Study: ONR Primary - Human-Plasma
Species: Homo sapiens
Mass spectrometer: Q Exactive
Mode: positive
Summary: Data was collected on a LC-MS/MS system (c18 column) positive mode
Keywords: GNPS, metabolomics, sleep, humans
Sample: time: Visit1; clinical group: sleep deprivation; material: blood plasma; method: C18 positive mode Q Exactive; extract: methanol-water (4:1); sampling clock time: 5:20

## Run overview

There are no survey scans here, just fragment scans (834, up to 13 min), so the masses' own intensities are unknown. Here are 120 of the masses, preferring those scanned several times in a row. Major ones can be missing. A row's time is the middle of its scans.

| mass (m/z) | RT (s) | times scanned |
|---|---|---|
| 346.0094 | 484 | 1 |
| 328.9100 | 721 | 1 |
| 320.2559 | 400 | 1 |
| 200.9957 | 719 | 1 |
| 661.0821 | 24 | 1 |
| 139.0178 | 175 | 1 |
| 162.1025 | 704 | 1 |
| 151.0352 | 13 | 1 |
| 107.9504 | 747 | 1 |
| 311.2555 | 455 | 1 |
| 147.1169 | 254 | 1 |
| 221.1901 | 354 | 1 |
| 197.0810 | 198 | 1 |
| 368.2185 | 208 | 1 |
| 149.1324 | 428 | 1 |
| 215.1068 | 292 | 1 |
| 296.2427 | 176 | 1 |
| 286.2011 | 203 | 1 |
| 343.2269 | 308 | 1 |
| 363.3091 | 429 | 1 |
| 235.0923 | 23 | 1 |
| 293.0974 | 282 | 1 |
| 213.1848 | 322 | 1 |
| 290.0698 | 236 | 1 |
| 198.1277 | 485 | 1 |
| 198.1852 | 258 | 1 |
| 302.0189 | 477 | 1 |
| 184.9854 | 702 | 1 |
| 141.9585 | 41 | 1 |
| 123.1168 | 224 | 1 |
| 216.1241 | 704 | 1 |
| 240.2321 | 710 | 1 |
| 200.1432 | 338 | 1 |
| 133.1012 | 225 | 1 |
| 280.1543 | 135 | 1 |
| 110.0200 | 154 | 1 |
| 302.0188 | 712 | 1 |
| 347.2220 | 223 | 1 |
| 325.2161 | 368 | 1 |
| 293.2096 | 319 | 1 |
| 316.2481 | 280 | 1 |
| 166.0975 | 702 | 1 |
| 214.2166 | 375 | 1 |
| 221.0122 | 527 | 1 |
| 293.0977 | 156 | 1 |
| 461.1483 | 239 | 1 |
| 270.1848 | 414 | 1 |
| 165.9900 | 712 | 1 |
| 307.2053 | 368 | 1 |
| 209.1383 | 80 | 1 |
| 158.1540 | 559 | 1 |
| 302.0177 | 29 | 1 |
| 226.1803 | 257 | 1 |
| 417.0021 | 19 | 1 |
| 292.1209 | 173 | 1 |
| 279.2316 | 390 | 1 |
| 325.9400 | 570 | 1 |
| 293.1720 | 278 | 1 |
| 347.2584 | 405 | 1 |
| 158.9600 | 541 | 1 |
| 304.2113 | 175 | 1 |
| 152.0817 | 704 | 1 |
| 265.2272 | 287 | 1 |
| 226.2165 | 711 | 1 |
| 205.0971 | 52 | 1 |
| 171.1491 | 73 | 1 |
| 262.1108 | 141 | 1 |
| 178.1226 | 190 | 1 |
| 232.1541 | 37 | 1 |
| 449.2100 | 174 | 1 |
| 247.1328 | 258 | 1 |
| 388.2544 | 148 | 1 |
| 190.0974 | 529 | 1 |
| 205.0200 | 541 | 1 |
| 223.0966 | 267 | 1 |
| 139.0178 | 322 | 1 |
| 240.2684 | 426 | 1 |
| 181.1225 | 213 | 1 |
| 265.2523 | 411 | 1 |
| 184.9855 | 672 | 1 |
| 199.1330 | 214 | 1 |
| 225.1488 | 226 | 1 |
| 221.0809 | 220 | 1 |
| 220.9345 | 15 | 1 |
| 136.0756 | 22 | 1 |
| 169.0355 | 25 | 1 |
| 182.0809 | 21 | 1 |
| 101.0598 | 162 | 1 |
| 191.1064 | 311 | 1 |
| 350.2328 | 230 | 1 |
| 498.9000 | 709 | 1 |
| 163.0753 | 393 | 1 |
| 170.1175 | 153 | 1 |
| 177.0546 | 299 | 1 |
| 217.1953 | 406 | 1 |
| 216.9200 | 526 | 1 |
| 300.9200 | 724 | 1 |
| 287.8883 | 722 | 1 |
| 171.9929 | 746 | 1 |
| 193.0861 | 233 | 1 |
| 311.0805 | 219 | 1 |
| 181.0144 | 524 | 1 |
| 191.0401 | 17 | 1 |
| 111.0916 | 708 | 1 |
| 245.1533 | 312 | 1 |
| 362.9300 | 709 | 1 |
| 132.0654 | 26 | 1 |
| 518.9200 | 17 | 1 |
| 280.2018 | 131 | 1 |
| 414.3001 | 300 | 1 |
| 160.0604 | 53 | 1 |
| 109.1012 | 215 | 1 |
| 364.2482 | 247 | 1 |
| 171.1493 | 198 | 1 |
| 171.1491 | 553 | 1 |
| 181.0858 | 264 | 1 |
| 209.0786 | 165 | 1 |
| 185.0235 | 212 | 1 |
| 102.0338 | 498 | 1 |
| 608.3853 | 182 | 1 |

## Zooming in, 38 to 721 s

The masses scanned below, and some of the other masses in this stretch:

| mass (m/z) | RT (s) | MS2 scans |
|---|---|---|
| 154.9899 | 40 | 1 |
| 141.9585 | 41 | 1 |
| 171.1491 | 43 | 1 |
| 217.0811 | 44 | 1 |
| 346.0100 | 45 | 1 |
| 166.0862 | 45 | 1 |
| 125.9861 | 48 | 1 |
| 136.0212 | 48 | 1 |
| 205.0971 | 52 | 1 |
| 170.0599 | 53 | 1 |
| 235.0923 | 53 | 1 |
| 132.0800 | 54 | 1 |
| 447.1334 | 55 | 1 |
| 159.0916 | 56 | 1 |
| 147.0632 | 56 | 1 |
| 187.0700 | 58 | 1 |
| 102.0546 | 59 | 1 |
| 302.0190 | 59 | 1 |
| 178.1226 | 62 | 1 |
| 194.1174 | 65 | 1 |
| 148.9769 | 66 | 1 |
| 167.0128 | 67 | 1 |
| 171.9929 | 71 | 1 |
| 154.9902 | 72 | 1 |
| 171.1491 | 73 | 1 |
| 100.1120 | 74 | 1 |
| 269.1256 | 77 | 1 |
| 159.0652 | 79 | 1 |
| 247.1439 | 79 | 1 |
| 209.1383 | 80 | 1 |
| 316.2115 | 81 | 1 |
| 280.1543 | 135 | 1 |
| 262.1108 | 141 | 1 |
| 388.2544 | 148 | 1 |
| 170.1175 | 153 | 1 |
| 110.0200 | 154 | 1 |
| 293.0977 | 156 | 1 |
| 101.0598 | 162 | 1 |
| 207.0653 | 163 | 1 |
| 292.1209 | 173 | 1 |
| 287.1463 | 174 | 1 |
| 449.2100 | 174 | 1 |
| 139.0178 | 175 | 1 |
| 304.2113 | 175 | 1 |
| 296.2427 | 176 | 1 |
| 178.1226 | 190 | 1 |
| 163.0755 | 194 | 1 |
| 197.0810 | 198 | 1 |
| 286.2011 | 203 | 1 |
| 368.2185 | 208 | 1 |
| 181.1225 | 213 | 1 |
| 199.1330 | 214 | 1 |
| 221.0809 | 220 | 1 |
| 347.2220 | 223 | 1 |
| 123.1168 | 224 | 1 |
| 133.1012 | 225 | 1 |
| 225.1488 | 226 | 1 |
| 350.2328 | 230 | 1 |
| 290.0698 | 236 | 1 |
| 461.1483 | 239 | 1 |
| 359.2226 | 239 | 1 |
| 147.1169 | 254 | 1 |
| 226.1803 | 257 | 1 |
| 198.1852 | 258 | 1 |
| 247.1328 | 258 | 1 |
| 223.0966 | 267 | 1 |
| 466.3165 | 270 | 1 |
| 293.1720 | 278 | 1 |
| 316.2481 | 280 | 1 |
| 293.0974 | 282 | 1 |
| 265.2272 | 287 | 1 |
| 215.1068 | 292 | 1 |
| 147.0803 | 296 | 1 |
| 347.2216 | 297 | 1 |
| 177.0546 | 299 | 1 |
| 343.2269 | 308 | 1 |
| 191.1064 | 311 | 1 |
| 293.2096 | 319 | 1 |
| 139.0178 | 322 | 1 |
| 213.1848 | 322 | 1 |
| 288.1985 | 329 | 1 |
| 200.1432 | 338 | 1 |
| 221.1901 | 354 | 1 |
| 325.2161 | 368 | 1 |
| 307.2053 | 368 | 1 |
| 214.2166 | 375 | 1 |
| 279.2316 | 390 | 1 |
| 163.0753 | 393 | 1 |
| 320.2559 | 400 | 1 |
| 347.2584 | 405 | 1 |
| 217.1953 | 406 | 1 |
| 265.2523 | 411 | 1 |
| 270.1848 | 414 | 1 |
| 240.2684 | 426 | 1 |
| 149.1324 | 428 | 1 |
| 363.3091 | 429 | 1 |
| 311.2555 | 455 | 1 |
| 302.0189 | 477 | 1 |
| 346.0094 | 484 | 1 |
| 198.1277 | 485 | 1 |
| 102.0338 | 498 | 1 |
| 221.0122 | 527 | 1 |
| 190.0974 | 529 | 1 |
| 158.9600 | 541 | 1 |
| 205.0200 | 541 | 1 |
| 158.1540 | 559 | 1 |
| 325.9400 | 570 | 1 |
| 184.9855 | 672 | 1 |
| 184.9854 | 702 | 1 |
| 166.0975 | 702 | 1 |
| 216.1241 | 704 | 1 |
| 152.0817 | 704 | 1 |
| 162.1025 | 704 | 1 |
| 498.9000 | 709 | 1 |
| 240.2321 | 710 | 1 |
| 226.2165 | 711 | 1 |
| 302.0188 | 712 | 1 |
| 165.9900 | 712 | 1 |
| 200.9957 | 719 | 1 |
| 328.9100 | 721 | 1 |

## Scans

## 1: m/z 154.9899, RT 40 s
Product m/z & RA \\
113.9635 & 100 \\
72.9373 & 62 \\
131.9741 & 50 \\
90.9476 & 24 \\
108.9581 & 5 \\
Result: Reads as inorganic or metal-containing ion.

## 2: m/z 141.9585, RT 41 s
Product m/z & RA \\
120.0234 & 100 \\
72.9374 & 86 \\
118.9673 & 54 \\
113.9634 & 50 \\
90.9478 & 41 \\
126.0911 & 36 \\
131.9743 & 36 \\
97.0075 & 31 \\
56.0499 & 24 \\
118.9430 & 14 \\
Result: Reads as inorganic or metal-containing ion.

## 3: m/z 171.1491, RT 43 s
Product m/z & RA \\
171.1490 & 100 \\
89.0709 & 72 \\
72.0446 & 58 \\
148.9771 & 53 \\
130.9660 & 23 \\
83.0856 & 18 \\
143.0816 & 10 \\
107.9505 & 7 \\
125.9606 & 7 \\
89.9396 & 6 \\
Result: Tentatively 3-Cyclohexyl-1,1-dimethylurea, CN(C)C(=O)NC1CCCCC1 (C9H18N2O, [M+H]+).
Chance of each structure for C9H18N2O [M+H]+: 3-Cyclohexyl-1,1-dimethylurea, CN(C)C(=O)NC1CCCCC1 (0.59); not listed (0.41)
Peak assignments: m/z 171.1490 C9H19N2O+ precursor; m/z 89.0709 C3H9N2O+ (loss of C6H10); m/z 83.0856 C6H11+ (loss of C3H8N2O); m/z 72.0446 C3H6NO+ (loss of C6H13N)

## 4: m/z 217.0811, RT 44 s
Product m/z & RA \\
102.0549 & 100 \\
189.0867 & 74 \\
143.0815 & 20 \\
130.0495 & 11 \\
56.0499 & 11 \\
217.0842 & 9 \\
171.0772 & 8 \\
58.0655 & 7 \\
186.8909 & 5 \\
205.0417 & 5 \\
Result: Ion C8H13N2O5+, likely [M+H]+ of C8H12N2O5; structure open.
Chance of each structure: 2-[4-(carboxymethyl)-3-oxopiperazin-1-yl]acetic acid, O=C(O)CN1CCN(CC(=O)O)C(=O)C1 as [M+H]+ (0.29); Ethylenediaminetriacetic acid, O=C(O)CNCCN(CC(=O)O)CC(=O)O as [M+H-H2O]+ (0.18); not listed (0.53)
Peak assignments: m/z 217.0842 C8H13N2O5+ precursor; m/z 189.0867 C7H13N2O4+ (loss of CO); m/z 171.0772 C7H11N2O3+ (loss of CH2O2); m/z 143.0815 C6H11N2O2+ (loss of C2H2O3); m/z 130.0495 C5H8NO3+ (loss of C3H5NO2); m/z 102.0549 C4H8NO2+; m/z 58.0655 C3H8N+; m/z 56.0499 C3H6N+

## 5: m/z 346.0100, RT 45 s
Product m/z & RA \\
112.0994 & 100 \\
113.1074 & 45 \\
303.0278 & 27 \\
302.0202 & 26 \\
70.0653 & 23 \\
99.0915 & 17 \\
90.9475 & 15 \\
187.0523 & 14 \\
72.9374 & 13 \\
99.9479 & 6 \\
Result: Probably not a sample metabolite as such: iron adduct ion, FeC10H14N2O8+.

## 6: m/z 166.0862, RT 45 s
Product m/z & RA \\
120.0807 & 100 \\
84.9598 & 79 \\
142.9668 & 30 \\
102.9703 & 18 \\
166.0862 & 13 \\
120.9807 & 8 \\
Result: [M+H]+ of C9H11NO2, probably Phenylalanine, NC(Cc1ccccc1)C(=O)O. Much of the strong signal is not assigned to this ion.

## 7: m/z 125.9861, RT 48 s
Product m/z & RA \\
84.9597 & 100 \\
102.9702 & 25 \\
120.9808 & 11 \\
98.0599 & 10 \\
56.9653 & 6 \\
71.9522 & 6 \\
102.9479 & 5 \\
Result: Probably not a sample metabolite as such: calcium adduct ion, CaC3H4NO2+.

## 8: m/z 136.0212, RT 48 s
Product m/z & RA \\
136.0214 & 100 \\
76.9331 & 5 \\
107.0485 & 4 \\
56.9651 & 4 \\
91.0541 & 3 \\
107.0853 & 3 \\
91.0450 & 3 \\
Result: Reads as inorganic or metal-containing ion. A better scan would help confirm this.

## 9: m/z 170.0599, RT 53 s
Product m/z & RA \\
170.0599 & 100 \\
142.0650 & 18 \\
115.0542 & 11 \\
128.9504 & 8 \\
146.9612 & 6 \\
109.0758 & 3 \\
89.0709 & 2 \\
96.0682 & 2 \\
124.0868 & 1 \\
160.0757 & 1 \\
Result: Tentatively Indoleacrylic acid, O=C(O)C=Cc1c[nH]c2ccccc12 (C11H9NO2, [M+H-H2O]+).
Chance of each structure for C11H9NO2 [M+H-H2O]+: Indoleacrylic acid, O=C(O)C=Cc1c[nH]c2ccccc12 (0.59); 3-amino-2-naphthoic acid, Nc1cc2ccccc2cc1C(=O)O (0.08); not listed (0.33)
Peak assignments: m/z 170.0599 C11H8NO+ precursor; m/z 142.0650 C10H8N+ (loss of CO); m/z 115.0542 C9H7+ (loss of C2HNO)

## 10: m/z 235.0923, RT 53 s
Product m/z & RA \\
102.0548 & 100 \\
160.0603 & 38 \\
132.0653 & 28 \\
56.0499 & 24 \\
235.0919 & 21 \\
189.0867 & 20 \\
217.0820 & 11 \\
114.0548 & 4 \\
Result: [M+H]+ of C8H14N2O6, probably Ethylenediaminetriacetic acid, O=C(O)CNCCN(CC(=O)O)CC(=O)O.
Chance of each structure for C8H14N2O6 [M+H]+: Ethylenediaminetriacetic acid, O=C(O)CNCCN(CC(=O)O)CC(=O)O (0.71); not listed (0.29)
Peak assignments: m/z 235.0919 C8H15N2O6+ precursor; m/z 217.0820 C8H13N2O5+ (loss of H2O); m/z 189.0867 C7H13N2O4+ (loss of CH2O2); m/z 160.0603 C6H10NO4+ from *CCN(CC(=O)O)CC(=O)O; m/z 132.0653 C5H10NO3+; m/z 114.0548 C5H8NO2+; m/z 102.0548 C4H8NO2+ from *CCNCC(=O)O; m/z 56.0499 C3H6N+

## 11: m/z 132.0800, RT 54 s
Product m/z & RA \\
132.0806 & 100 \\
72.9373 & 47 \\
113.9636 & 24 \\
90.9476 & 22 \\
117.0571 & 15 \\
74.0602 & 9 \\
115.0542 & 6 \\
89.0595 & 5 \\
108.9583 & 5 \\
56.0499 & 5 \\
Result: Ion formula C9H10N+; adduct and structure open.

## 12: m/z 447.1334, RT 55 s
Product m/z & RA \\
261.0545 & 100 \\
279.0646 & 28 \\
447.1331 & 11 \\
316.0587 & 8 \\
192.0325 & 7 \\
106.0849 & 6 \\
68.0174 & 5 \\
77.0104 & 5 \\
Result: Best ion formula, uncertain: C28H19N2O4+. A better scan would help confirm this.
Peak assignments: m/z 447.1331 C28H19N2O4+ precursor; m/z 279.0646 C17H11O4+; m/z 261.0545 C17H9O3+

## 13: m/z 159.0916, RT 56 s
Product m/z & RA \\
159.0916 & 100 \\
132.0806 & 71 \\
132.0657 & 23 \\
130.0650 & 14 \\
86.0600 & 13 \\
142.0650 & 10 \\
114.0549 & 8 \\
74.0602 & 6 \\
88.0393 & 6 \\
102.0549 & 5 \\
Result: Ion C10H11N2+, likely [M+H]+ of C10H10N2; structure open.
Chance of each structure for C10H10N2 [M+H]+: 1,2,3,4-tetrahydropyrrolo[2,3-b]indole, c1ccc2c3c([nH]c2c1)NCC3 (0.07); 3-(aziridin-2-yl)-1H-indole, c1ccc2c(C3CN3)c[nH]c2c1 (0.05); 2-(1H-indol-3-yl)ethanimine, N=CCc1c[nH]c2ccccc12 (0.04); not listed (0.84)
Peak assignments: m/z 159.0916 C10H11N2+ precursor; m/z 142.0650 C10H8N+ (loss of NH3); m/z 132.0806 C9H10N+ (loss of HCN); m/z 130.0650 C9H8N+ (loss of CH3N)

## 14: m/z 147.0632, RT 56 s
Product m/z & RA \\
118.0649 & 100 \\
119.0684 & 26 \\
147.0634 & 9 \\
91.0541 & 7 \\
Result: Not annotated.

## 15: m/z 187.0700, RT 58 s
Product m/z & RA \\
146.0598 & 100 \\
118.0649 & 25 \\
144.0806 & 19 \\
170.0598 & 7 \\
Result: Low-mass fragments fit 118.0649 C8H8N+.

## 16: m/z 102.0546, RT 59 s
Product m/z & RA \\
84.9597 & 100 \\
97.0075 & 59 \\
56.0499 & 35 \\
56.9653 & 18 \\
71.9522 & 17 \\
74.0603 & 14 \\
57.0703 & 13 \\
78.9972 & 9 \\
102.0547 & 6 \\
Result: Ion C4H8NO2+, likely [M+H]+ of C4H7NO2; structure open. Much of the strong signal is not assigned to this ion.

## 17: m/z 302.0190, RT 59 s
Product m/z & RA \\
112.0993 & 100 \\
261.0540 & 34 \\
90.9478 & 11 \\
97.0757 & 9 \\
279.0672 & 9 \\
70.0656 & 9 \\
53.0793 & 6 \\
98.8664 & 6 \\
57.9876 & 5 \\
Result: Low-mass fragments fit 97.0757 C5H9N2+, 70.0656 C4H8N+.

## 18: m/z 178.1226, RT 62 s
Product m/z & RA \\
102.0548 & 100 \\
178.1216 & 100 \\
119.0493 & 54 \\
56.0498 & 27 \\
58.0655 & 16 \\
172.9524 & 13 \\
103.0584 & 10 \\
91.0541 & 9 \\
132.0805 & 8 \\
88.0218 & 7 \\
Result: Best ion formula, uncertain: C11H16NO+.

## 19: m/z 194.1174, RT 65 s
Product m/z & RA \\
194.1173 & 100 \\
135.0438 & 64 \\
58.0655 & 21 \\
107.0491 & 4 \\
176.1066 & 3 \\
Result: Tentatively (4-carboxyphenyl)methyl-trimethylazanium, C[N+](C)(C)Cc1ccc(C(=O)O)cc1 or a related isomer (C11H16NO2, [M]+).
Chance of each structure for C11H16NO2 [M]+: (4-carboxyphenyl)methyl-trimethylazanium, C[N+](C)(C)Cc1ccc(C(=O)O)cc1 (0.40); (3-carboxyphenyl)methyl-trimethylazanium, C[N+](C)(C)Cc1cccc(C(=O)O)c1 (0.06); not listed (0.54)
Peak assignments: m/z 194.1173 C11H16NO2+ precursor; m/z 176.1066 C11H14NO+ (loss of H2O); m/z 135.0438 C8H7O2+ (loss of C3H9N); m/z 107.0491 C7H7O+ (loss of C4H9NO); m/z 58.0655 C3H8N+

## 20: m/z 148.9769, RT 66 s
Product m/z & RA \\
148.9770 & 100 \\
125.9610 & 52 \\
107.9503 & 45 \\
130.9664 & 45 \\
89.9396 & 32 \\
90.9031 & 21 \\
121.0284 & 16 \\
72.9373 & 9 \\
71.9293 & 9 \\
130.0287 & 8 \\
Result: Reads as inorganic or metal-containing ion.

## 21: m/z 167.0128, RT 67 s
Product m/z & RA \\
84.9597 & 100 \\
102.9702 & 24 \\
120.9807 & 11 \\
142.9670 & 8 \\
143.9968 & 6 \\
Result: Reads as inorganic or metal-containing ion.

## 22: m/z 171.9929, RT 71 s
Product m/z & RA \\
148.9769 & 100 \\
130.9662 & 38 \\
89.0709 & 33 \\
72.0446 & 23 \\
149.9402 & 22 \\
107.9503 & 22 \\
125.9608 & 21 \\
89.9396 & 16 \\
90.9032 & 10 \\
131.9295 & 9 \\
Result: Reads as inorganic or metal-containing ion.

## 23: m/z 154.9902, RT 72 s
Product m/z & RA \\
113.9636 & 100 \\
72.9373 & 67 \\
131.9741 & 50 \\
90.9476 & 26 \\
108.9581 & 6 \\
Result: Reads as inorganic or metal-containing ion.

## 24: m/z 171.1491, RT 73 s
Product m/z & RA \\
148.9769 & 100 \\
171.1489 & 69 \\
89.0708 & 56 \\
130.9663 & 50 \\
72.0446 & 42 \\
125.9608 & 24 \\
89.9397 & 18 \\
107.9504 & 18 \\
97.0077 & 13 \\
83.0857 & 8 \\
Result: Best ion formula, uncertain: C9H19N2O+. Much of the strong signal is not assigned to this ion.

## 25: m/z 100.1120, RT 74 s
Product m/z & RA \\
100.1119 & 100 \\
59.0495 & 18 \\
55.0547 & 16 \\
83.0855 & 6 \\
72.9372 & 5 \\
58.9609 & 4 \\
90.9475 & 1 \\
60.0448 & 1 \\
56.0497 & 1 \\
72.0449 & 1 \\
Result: Ion formula C6H14N+; adduct and structure open.

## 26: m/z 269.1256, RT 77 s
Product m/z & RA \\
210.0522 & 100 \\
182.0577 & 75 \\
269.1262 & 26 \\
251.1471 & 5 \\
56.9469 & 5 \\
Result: Best ion formula, uncertain: C14H18N2NaO2+.
Peak assignments: m/z 269.1262 C14H18N2NaO2+ precursor; m/z 210.0522 C11H9NNaO2+ (loss of C3H9N); m/z 182.0577 C10H9NNaO+ (loss of C4H9NO)

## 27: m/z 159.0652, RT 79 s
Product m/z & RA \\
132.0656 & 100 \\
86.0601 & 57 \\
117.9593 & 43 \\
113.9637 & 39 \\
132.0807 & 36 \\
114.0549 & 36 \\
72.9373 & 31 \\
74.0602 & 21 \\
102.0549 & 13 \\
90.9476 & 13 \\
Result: Best ion formula, uncertain: C7H11O4+. The call may need more than this one scan. Much of the strong signal is not assigned to this ion.

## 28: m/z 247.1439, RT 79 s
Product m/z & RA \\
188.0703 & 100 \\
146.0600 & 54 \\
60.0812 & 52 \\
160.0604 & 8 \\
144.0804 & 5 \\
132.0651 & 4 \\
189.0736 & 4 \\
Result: Hypaphorine, C14H18N2O2, [M+H]+, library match (level 2). SMILES C[N+](C)(C)C(Cc1c[nH]c2ccccc12)C(=O)[O-]. Class: Carboxylic acids and derivatives.
Peak assignments: m/z 188.0703 C11H10NO2+ (loss of C3H9N); m/z 146.0600 C9H8NO+; m/z 144.0804 C10H10N+; m/z 60.0812 C3H10N+ protonated trimethylamine

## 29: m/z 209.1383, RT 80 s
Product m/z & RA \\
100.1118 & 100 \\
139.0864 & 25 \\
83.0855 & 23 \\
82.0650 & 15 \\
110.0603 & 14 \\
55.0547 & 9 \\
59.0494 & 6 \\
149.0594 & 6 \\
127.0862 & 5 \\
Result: Ion formula C9H21O5+; adduct and structure open. Much of the strong signal is not assigned to this ion.

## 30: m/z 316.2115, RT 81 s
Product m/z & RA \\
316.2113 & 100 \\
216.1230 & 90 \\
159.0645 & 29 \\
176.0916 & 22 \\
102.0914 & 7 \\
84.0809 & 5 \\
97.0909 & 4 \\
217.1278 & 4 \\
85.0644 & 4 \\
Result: Tentatively COC(=O)CCC(=O)OCCN1C(C)(C)CC(O)CC1(C)C (C16H29NO5, [M+H]+).
Chance of each structure for C16H29NO5 [M+H]+: COC(=O)CCC(=O)OCCN1C(C)(C)CC(O)CC1(C)C (0.64); C=C(CC(=O)OC)OOCCN1C(C)(C)CC(O)CC1(C)C (0.06); COC(=O)CCC(=O)OCCN1C(C)(C)CCC(O)C1(C)C (0.03); not listed (0.27)
Peak assignments: m/z 316.2113 C16H30NO5+ precursor; m/z 216.1230 C10H18NO4+; m/z 176.0916 C7H14NO4+; m/z 159.0645 C7H11O4+; m/z 102.0914 C5H12NO+; m/z 85.0644 C5H9O+; m/z 84.0809 C5H10N+

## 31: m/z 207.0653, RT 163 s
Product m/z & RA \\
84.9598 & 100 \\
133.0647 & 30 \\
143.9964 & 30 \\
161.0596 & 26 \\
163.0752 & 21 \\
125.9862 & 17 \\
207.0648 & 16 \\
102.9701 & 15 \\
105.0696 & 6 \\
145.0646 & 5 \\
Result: Probably not a sample metabolite as such: calcium adduct ion, CaC5H15N2O4+.

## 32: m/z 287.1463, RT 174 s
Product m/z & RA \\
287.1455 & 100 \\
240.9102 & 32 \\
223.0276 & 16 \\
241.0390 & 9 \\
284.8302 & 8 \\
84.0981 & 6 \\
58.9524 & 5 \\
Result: Best ion formula, uncertain: C12H24NaO6+. A better scan would help confirm this.

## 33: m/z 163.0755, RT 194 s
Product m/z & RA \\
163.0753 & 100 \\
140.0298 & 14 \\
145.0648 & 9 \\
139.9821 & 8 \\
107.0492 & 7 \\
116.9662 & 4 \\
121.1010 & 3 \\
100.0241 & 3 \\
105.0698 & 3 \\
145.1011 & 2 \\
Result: Best ion formula, uncertain: C10H11O2+.

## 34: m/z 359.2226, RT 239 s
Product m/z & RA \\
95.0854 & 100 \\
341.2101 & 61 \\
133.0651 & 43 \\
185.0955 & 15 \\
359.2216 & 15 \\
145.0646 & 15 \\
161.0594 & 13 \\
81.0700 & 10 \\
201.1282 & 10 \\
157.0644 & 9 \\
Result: Formula candidates: C22H31O4+, score 0.83. If C22H31O4+: fragment formulas: 341.2101 C22H29O3+, 201.1282 C14H17O+, 185.0955 C13H13O+, 161.0594 C10H9O2+, 157.0644 C11H9O+, 145.0646 C10H9O+, 133.0651 C9H9O+, 95.0854 C7H11+, 81.0700 C6H9+.

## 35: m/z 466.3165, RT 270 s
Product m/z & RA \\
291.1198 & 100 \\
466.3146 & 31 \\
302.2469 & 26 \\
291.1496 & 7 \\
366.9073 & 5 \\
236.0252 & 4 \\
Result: Best ion formula, uncertain: C26H44NO6+. A better scan would help confirm this. Much of the strong signal is not assigned to this ion.

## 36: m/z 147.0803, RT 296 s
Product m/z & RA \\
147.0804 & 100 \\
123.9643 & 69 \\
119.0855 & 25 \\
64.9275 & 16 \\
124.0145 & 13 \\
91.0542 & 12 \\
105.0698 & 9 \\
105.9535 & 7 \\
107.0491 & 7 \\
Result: Ion formula C10H11O+; adduct and structure open.

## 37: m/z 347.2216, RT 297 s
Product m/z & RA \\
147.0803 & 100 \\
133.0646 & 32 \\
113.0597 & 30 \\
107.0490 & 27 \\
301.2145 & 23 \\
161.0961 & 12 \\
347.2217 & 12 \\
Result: Ion C21H31O4+, likely [M+H]+ of C21H30O4; structure open.
Peak assignments: m/z 347.2217 C21H31O4+ precursor; m/z 161.0961 C11H13O+; m/z 147.0803 C10H11O+; m/z 133.0646 C9H9O+; m/z 113.0597 C6H9O2+; m/z 107.0490 C7H7O+

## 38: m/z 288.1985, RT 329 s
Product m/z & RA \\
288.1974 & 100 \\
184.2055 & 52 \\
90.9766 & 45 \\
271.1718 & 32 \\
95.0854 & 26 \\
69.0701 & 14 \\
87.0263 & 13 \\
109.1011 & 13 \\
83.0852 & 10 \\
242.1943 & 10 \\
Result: Tentatively 2-undecyl-1,3-thiazolidine-4-carboxylic Acid, CCCCCCCCCCCC1NC(C(=O)O)CS1 or a related isomer (C15H29NO2S, [M+H]+). Class: Carboxylic acids and derivatives.
Peak assignments: m/z 288.1974 C15H30NO2S+ precursor; m/z 271.1718 C15H27O2S+ (loss of NH3); m/z 242.1943 C14H28NS+ (loss of CH2O2); m/z 184.2055 C12H26N+; m/z 109.1011 C8H13+; m/z 95.0854 C7H11+; m/z 87.0263 C4H7S+; m/z 83.0852 C6H11+; m/z 69.0701 C5H9+

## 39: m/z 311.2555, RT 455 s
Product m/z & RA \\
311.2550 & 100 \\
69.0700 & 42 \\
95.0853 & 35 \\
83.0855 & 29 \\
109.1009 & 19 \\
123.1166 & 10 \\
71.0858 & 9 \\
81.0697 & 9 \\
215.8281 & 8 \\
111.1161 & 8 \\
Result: Low-mass fragments fit 109.1009 C8H13+, 95.0853 C7H11+, 83.0855 C6H11+, 81.0697 C6H9+, 71.0858 C5H11+, 69.0700 C5H9+. Formula candidates: C17H36NaO3+, score 0.13.

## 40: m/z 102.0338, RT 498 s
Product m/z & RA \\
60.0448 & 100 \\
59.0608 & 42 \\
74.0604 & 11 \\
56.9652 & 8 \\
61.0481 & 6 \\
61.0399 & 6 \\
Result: No confident match or formula.

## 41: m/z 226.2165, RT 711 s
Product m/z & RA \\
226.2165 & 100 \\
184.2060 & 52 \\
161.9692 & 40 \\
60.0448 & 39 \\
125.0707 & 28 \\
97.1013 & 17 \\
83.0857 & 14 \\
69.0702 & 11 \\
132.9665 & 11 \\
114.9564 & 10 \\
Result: Ion formula C14H28NO+; adduct and structure open.

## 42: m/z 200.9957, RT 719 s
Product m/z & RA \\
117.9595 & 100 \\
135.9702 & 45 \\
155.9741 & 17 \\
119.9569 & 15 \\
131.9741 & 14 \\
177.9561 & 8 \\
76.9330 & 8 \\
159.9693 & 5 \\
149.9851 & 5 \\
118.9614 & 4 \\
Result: Reads as inorganic or metal-containing ion.

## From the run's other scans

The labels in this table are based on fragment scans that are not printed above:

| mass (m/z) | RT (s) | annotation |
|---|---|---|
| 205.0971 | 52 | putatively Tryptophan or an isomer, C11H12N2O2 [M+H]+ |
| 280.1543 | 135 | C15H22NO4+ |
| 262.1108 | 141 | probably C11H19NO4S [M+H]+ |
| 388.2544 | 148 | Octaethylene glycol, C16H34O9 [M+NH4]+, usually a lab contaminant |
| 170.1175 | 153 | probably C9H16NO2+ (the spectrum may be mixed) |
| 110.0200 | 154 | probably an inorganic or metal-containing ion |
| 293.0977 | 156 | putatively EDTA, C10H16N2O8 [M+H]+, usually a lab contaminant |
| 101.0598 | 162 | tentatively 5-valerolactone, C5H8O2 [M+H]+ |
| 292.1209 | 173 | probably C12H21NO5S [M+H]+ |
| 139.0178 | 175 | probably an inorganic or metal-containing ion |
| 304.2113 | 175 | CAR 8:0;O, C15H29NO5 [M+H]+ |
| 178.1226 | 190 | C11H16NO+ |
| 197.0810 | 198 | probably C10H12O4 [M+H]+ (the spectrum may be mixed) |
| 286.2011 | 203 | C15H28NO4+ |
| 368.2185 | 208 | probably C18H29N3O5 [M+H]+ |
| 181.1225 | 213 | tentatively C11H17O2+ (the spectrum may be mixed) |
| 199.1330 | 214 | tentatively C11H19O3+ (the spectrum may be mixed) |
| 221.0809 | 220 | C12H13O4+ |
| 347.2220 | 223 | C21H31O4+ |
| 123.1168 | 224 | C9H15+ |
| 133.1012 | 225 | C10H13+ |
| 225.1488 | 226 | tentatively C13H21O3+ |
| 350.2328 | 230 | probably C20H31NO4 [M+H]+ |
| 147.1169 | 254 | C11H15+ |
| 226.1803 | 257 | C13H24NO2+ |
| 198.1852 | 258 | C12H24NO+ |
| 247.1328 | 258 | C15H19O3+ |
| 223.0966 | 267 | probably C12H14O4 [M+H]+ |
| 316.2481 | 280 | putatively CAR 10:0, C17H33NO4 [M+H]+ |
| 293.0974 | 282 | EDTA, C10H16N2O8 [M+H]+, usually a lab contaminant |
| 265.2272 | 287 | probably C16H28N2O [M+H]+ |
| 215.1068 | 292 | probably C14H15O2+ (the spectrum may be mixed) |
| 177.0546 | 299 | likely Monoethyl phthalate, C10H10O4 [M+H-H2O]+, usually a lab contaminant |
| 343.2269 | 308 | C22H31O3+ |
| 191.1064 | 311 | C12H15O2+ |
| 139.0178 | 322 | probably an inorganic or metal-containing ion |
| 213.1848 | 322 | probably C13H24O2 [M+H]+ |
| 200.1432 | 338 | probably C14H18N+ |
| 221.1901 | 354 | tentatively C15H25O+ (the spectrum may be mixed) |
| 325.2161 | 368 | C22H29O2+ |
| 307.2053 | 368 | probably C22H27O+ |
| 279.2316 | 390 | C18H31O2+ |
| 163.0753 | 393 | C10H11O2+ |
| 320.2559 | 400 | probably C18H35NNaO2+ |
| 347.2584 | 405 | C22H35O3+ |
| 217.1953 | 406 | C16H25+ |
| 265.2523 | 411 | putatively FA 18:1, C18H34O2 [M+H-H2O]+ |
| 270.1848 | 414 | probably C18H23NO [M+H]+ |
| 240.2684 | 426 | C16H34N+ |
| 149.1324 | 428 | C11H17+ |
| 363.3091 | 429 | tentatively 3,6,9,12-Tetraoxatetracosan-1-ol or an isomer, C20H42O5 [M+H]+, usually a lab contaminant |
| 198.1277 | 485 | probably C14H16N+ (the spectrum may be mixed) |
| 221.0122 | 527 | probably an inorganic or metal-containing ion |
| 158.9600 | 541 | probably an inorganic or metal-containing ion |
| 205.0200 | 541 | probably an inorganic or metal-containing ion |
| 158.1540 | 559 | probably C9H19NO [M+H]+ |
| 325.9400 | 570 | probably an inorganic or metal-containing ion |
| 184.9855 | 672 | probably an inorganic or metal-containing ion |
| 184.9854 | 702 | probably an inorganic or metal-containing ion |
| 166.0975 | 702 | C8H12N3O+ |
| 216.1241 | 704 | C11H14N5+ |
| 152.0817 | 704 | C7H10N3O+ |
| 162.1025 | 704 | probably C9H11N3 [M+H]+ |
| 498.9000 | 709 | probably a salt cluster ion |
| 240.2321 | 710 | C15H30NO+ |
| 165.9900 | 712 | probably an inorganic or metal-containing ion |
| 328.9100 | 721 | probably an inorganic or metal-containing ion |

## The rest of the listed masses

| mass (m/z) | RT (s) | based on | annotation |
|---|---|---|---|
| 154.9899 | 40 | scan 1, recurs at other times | probably an inorganic or metal-containing ion (perhaps background, or a peak's tail) |
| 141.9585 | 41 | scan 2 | probably an inorganic or metal-containing ion |
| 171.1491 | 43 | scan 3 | tentatively 3-Cyclohexyl-1,1-dimethylurea, C9H18N2O [M+H]+ |
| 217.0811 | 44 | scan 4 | probably C8H12N2O5 [M+H]+ |
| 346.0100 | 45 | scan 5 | probably an iron adduct ion |
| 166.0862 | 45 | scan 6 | likely Phenylalanine, C9H11NO2 [M+H]+ (the spectrum may be mixed) |
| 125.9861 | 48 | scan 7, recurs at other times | probably a calcium adduct ion (perhaps background, or a peak's tail) |
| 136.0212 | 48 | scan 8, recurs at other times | probably an inorganic or metal-containing ion (perhaps background, or a peak's tail) |
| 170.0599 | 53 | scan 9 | tentatively Indoleacrylic acid, C11H9NO2 [M+H-H2O]+ |
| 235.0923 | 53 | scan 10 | likely Ethylenediaminetriacetic acid, C8H14N2O6 [M+H]+ |
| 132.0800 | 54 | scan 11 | probably C9H10N+ |
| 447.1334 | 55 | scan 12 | tentatively C28H19N2O4+ |
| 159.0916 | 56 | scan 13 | probably C10H10N2 [M+H]+ |
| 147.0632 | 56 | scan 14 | unassigned |
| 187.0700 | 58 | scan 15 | unassigned |
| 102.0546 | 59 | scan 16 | probably C4H7NO2 [M+H]+ (the spectrum may be mixed) |
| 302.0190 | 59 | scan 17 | unassigned |
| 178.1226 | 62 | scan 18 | tentatively C11H16NO+ |
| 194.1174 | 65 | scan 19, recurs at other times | tentatively (4-carboxyphenyl)methyl-trimethylazanium or an isomer, C11H16NO2 [M]+, usually a lab contaminant (perhaps background, or a peak's tail) |
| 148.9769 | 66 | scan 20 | probably an inorganic or metal-containing ion |
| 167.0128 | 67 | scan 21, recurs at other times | probably an inorganic or metal-containing ion (perhaps background, or a peak's tail) |
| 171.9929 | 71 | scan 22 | probably an inorganic or metal-containing ion |
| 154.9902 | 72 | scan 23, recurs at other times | probably an inorganic or metal-containing ion (perhaps background, or a peak's tail) |
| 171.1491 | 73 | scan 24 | tentatively C9H19N2O+ (the spectrum may be mixed) |
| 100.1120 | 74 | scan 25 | probably C6H14N+ |
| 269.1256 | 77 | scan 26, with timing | probably [M+Na]+ of the molecule that gives 247.1439 (putatively Hypaphorine) |
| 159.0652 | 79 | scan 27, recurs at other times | tentatively C7H11O4+ (the spectrum may be mixed) (perhaps background, or a peak's tail) |
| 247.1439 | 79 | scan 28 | putatively Hypaphorine, C14H18N2O2 [M+H]+ |
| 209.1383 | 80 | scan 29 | probably C9H21O5+ (the spectrum may be mixed) |
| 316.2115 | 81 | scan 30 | tentatively COC(=O)CCC(=O)OCCN1C(C)(C)CC(O)CC1(C)C, C16H29NO5 [M+H]+, usually a lab contaminant |
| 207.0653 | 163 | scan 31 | probably a calcium adduct ion |
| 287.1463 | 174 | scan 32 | tentatively C12H24NaO6+ |
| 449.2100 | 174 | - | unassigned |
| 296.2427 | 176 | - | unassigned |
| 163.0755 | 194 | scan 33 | tentatively C10H11O2+ |
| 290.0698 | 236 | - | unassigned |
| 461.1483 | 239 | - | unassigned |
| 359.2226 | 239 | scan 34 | unassigned |
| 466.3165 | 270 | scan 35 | tentatively C26H44NO6+ (the spectrum may be mixed) |
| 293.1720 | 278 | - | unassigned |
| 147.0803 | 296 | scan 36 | probably C10H11O+ |
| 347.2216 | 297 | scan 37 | probably C21H30O4 [M+H]+ |
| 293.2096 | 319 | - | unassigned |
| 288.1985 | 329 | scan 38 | tentatively 2-undecyl-1,3-thiazolidine-4-carboxylic Acid or an isomer, C15H29NO2S [M+H]+ |
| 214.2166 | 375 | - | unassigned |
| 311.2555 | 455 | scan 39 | unassigned |
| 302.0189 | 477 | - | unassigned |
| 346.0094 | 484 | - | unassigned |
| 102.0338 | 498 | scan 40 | unassigned |
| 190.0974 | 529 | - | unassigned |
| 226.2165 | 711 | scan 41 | probably C14H28NO+ |
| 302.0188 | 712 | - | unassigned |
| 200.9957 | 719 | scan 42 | probably an inorganic or metal-containing ion |

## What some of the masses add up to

- At 79 s, 2 masses probably come from one molecule, putatively Hypaphorine (C14H18N2O2): 247.1439 [M+H]+ and 269.1256 [M+Na]+.